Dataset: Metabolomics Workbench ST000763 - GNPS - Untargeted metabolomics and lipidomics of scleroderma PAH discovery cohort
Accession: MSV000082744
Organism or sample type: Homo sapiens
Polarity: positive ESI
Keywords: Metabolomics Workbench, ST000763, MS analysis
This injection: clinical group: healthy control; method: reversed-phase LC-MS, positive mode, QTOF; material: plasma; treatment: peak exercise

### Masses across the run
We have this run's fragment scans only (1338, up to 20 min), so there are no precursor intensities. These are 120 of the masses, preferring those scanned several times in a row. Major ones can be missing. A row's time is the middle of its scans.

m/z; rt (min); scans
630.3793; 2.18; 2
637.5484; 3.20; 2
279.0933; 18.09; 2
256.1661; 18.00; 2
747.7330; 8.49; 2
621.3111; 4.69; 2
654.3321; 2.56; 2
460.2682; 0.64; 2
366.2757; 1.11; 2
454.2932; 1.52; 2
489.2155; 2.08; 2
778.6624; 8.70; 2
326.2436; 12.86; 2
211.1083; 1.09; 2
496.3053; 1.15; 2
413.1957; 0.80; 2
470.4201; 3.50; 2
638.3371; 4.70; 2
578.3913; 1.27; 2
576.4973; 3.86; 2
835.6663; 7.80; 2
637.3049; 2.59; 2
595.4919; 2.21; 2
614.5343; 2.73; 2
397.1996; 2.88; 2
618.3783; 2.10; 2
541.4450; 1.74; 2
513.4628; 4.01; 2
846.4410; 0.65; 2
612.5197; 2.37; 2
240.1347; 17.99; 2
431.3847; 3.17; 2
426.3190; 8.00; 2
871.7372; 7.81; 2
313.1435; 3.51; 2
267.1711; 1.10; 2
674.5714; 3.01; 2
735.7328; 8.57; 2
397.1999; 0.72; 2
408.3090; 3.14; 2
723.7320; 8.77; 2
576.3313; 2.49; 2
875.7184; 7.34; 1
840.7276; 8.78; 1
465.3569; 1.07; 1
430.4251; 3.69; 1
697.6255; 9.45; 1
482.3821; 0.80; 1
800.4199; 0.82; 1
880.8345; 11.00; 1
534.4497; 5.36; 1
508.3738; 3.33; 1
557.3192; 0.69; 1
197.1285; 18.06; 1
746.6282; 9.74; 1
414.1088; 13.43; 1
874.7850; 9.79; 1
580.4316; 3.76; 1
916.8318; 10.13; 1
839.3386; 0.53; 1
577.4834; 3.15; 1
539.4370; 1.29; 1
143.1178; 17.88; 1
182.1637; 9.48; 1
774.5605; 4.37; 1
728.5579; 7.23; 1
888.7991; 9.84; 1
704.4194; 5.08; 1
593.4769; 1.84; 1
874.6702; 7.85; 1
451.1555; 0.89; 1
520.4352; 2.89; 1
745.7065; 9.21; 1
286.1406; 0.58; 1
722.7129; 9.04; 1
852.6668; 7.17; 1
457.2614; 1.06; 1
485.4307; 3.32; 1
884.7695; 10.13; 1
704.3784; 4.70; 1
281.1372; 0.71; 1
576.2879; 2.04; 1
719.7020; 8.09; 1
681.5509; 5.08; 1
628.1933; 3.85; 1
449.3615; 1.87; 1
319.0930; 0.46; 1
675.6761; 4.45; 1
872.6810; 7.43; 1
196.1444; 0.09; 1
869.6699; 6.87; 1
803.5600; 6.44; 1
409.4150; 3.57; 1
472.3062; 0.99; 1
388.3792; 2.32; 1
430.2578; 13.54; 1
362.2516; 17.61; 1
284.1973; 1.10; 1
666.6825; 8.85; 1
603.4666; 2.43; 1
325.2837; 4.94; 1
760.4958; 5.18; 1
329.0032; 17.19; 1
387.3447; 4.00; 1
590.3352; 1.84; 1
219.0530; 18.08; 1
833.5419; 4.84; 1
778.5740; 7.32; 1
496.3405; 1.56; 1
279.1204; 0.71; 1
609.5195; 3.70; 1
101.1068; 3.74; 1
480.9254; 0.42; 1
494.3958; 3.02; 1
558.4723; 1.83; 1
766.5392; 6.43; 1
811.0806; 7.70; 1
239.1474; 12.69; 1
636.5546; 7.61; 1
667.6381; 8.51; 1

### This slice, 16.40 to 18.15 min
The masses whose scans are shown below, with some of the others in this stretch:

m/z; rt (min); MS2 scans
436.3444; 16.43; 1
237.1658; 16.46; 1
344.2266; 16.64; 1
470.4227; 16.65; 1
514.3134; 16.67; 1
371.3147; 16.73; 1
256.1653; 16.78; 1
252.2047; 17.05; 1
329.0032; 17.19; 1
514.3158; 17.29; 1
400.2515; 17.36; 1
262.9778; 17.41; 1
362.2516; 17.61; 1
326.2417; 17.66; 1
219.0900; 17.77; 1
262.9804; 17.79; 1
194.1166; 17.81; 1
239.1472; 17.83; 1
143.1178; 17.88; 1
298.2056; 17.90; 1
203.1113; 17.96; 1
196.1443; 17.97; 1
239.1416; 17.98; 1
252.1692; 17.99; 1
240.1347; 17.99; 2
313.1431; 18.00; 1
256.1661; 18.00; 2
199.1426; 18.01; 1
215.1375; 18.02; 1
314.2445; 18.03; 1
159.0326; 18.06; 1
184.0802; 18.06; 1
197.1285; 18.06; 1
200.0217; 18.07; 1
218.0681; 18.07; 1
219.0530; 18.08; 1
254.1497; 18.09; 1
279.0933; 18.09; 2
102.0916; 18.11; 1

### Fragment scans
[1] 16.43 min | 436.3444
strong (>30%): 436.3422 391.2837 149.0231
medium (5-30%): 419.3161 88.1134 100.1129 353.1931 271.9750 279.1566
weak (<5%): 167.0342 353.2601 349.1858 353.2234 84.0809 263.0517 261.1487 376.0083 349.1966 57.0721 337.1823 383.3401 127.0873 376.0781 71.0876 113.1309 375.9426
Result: Ion C26H46NO4+, likely [M+NH4]+ of C26H42O4; structure open. Class: Benzene and substituted derivatives.

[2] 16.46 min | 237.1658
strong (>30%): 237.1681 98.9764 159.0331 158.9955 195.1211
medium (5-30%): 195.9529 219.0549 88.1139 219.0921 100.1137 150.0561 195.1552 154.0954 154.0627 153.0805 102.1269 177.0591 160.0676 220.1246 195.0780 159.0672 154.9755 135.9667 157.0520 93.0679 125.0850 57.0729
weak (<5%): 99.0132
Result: Neutral losses: C2H2O to 195.1552. Low-mass fragments fit 102.1269 C6H16N+.

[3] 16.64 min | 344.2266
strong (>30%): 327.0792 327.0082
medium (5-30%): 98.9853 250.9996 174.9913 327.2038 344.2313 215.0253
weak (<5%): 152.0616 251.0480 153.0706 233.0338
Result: Ion formula probably C14H34NO8+. This spectrum alone may not be enough to confirm it. Some main peaks are unassigned, so the spectrum may be mixed.

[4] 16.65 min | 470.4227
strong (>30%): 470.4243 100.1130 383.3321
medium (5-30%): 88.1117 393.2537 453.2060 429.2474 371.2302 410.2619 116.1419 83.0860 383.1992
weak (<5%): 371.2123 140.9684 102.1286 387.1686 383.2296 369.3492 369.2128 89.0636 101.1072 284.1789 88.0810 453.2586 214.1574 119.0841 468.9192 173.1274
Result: Low-mass fragments fit 102.1286 C6H16N+, 100.1130 C6H14N+, 88.1117 C5H14N+, 83.0860 C6H11+. Formula candidates: C28H56NO4+ 0.18.

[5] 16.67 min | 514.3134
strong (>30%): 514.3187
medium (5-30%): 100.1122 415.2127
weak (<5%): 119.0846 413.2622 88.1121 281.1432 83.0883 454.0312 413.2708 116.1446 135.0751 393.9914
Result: Low-mass fragments fit 100.1122 C6H14N+, 88.1121 C5H14N+. Formula candidates: C23H49NO9P+ 0.23.

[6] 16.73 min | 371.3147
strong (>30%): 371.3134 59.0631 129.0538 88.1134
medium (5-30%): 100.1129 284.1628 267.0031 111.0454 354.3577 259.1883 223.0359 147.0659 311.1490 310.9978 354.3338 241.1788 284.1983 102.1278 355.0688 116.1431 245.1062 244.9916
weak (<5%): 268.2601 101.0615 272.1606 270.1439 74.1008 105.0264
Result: The ion is C22H43O4+. A better scan would help confirm this.

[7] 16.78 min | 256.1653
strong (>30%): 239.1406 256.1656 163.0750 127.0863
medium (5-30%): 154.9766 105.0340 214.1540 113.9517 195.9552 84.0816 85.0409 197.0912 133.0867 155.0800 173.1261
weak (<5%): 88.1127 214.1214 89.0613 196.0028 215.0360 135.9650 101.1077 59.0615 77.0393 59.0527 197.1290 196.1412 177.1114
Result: Neutral losses: C2H2O to 214.1540. Ion formula probably C12H22N3O3+.

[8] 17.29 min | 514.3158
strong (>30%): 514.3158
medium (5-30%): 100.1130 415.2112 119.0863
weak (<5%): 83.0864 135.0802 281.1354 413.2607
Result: Low-mass fragments fit 119.0863 C9H11+, 100.1130 C6H14N+, 83.0864 C6H11+.

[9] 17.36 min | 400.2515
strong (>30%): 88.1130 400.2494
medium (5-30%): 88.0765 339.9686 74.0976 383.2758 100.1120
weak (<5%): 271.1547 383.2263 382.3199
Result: Low-mass fragments fit 100.1120 C6H14N+, 88.1130 C5H14N+, 88.0765 C4H10NO+. Formula candidates: C21H38NO4S+ 0.82.

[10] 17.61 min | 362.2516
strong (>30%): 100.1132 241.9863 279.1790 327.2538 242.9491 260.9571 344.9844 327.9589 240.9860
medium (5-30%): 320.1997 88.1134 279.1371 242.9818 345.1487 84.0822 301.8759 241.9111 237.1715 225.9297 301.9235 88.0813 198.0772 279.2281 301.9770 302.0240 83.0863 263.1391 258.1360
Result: Low-mass fragments fit 100.1132 C6H14N+, 83.0863 C6H11+.

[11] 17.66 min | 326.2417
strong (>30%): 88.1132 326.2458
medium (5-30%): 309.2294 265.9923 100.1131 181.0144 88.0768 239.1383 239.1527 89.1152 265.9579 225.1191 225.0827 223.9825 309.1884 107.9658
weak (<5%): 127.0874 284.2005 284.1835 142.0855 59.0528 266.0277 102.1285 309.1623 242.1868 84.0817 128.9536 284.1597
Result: Low-mass fragments fit 100.1131 C6H14N+, 88.1132 C5H14N+, 88.0768 C4H10NO+.

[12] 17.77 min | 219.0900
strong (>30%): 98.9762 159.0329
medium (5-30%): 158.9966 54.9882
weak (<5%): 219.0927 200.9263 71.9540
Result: Reads as metal adduct ion.

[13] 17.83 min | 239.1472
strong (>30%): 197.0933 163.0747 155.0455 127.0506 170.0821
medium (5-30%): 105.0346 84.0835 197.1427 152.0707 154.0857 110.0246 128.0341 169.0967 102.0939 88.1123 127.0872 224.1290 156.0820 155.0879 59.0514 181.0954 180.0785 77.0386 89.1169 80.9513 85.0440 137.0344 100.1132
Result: Low-mass fragments fit 127.0872 C6H11N2O+, 100.1132 C6H14N+, 88.1123 C5H14N+, 77.0386 C6H5+.

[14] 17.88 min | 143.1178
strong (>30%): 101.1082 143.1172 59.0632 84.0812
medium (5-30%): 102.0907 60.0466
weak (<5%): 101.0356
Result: Neutral losses: C2H2O to 101.1082. Ion C7H15N2O+, likely [M+H]+ of C7H14N2O; structure open.

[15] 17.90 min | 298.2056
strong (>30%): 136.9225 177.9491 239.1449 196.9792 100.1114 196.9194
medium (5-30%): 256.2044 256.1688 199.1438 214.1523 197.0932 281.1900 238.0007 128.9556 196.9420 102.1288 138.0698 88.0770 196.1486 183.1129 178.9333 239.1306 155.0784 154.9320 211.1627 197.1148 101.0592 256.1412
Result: Low-mass fragments fit 102.1288 C6H16N+, 100.1114 C6H14N+.

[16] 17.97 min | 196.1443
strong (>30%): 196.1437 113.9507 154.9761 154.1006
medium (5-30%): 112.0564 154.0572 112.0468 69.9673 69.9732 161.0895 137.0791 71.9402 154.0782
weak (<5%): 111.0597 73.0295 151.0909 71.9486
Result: Ion formula probably C10H18N3O+. This ion alone may not settle the call. Some main peaks are unassigned, so the spectrum may be mixed.

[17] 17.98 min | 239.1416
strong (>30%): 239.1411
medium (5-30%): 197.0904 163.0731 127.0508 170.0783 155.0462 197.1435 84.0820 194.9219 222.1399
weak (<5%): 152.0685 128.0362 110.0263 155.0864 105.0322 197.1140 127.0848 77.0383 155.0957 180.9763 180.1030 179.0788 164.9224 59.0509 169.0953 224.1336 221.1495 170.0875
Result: Low-mass fragments fit 77.0383 C6H5+.

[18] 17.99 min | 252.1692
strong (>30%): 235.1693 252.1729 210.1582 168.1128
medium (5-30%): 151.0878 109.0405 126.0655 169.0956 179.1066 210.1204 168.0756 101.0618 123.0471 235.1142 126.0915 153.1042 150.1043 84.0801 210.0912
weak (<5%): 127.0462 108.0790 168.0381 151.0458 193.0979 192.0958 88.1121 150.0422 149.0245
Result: Neutral losses: C2H2O to 210.1582. Low-mass fragments fit 168.1128 C8H14N3O+, 84.0801 C5H10N+.

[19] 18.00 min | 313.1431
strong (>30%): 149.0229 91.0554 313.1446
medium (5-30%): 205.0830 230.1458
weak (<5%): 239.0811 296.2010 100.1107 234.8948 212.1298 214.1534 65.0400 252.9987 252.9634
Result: Likely Benzyl butyl phthalate, CCCCOC(=O)c1ccccc1C(=O)OCc1ccccc1 or a close isomer (C19H20O4, [M+H]+). Class: Benzene and substituted derivatives. A better scan would help confirm this.

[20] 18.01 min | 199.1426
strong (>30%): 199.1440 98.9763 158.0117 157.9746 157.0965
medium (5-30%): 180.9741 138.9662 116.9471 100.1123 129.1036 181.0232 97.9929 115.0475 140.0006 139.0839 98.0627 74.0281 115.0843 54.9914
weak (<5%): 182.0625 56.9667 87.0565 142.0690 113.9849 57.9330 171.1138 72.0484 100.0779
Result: Neutral losses: C3H6 to 157.0965. Ion formula probably C10H19N2O2+. A better scan would help confirm this. Some main peaks are unassigned, so the spectrum may be mixed.

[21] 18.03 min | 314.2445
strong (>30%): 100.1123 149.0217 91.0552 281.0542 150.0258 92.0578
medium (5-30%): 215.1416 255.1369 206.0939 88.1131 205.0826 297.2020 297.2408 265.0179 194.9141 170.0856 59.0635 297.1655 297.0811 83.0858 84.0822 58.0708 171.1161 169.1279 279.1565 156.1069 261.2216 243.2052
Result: Low-mass fragments fit 100.1123 C6H14N+, 91.0552 C7H7+, 88.1131 C5H14N+, 83.0858 C6H11+.

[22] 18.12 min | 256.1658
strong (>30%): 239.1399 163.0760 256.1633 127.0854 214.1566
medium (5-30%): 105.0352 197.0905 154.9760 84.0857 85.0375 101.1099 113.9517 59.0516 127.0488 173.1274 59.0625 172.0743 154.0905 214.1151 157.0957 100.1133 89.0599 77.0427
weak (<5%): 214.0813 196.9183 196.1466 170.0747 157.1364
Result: Neutral losses: NH3 to 239.1399, C2H2O to 214.1566. Low-mass fragments fit 89.0599 C4H9O2+.

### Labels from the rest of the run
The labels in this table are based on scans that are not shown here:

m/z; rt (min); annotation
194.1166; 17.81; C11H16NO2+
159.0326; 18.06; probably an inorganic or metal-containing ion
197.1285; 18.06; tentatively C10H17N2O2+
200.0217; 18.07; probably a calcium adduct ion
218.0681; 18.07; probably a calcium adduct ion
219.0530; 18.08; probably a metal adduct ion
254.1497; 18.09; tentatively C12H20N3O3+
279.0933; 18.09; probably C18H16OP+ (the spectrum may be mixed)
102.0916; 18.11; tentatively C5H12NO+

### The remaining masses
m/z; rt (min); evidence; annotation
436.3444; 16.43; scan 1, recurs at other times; probably C26H42O4 [M+NH4]+ (perhaps background, or a peak's tail)
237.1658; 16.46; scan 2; not assigned
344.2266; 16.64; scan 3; tentatively C14H34NO8+ (the spectrum may be mixed)
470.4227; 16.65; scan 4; not assigned
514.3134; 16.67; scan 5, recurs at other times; not assigned (perhaps background, or a peak's tail)
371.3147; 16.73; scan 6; probably C22H43O4+
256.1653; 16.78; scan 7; tentatively C12H22N3O3+
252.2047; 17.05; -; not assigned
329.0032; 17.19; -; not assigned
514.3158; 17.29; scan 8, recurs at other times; not assigned (perhaps background, or a peak's tail)
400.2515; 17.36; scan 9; not assigned
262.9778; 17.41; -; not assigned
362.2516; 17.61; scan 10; not assigned
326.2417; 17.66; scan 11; not assigned
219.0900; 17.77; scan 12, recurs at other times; probably a metal adduct ion (perhaps background, or a peak's tail)
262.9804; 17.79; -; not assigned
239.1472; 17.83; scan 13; not assigned
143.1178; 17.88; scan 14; probably C7H14N2O [M+H]+
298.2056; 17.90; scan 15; not assigned
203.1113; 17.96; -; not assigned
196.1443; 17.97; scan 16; tentatively C10H18N3O+ (the spectrum may be mixed)
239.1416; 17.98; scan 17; not assigned
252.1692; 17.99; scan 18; not assigned
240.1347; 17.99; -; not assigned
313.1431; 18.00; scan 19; likely Benzyl butyl phthalate or an isomer, C19H20O4 [M+H]+, usually a lab contaminant
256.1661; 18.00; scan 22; not assigned
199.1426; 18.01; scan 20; tentatively C10H19N2O2+ (the spectrum may be mixed)
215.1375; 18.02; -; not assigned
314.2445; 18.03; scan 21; not assigned
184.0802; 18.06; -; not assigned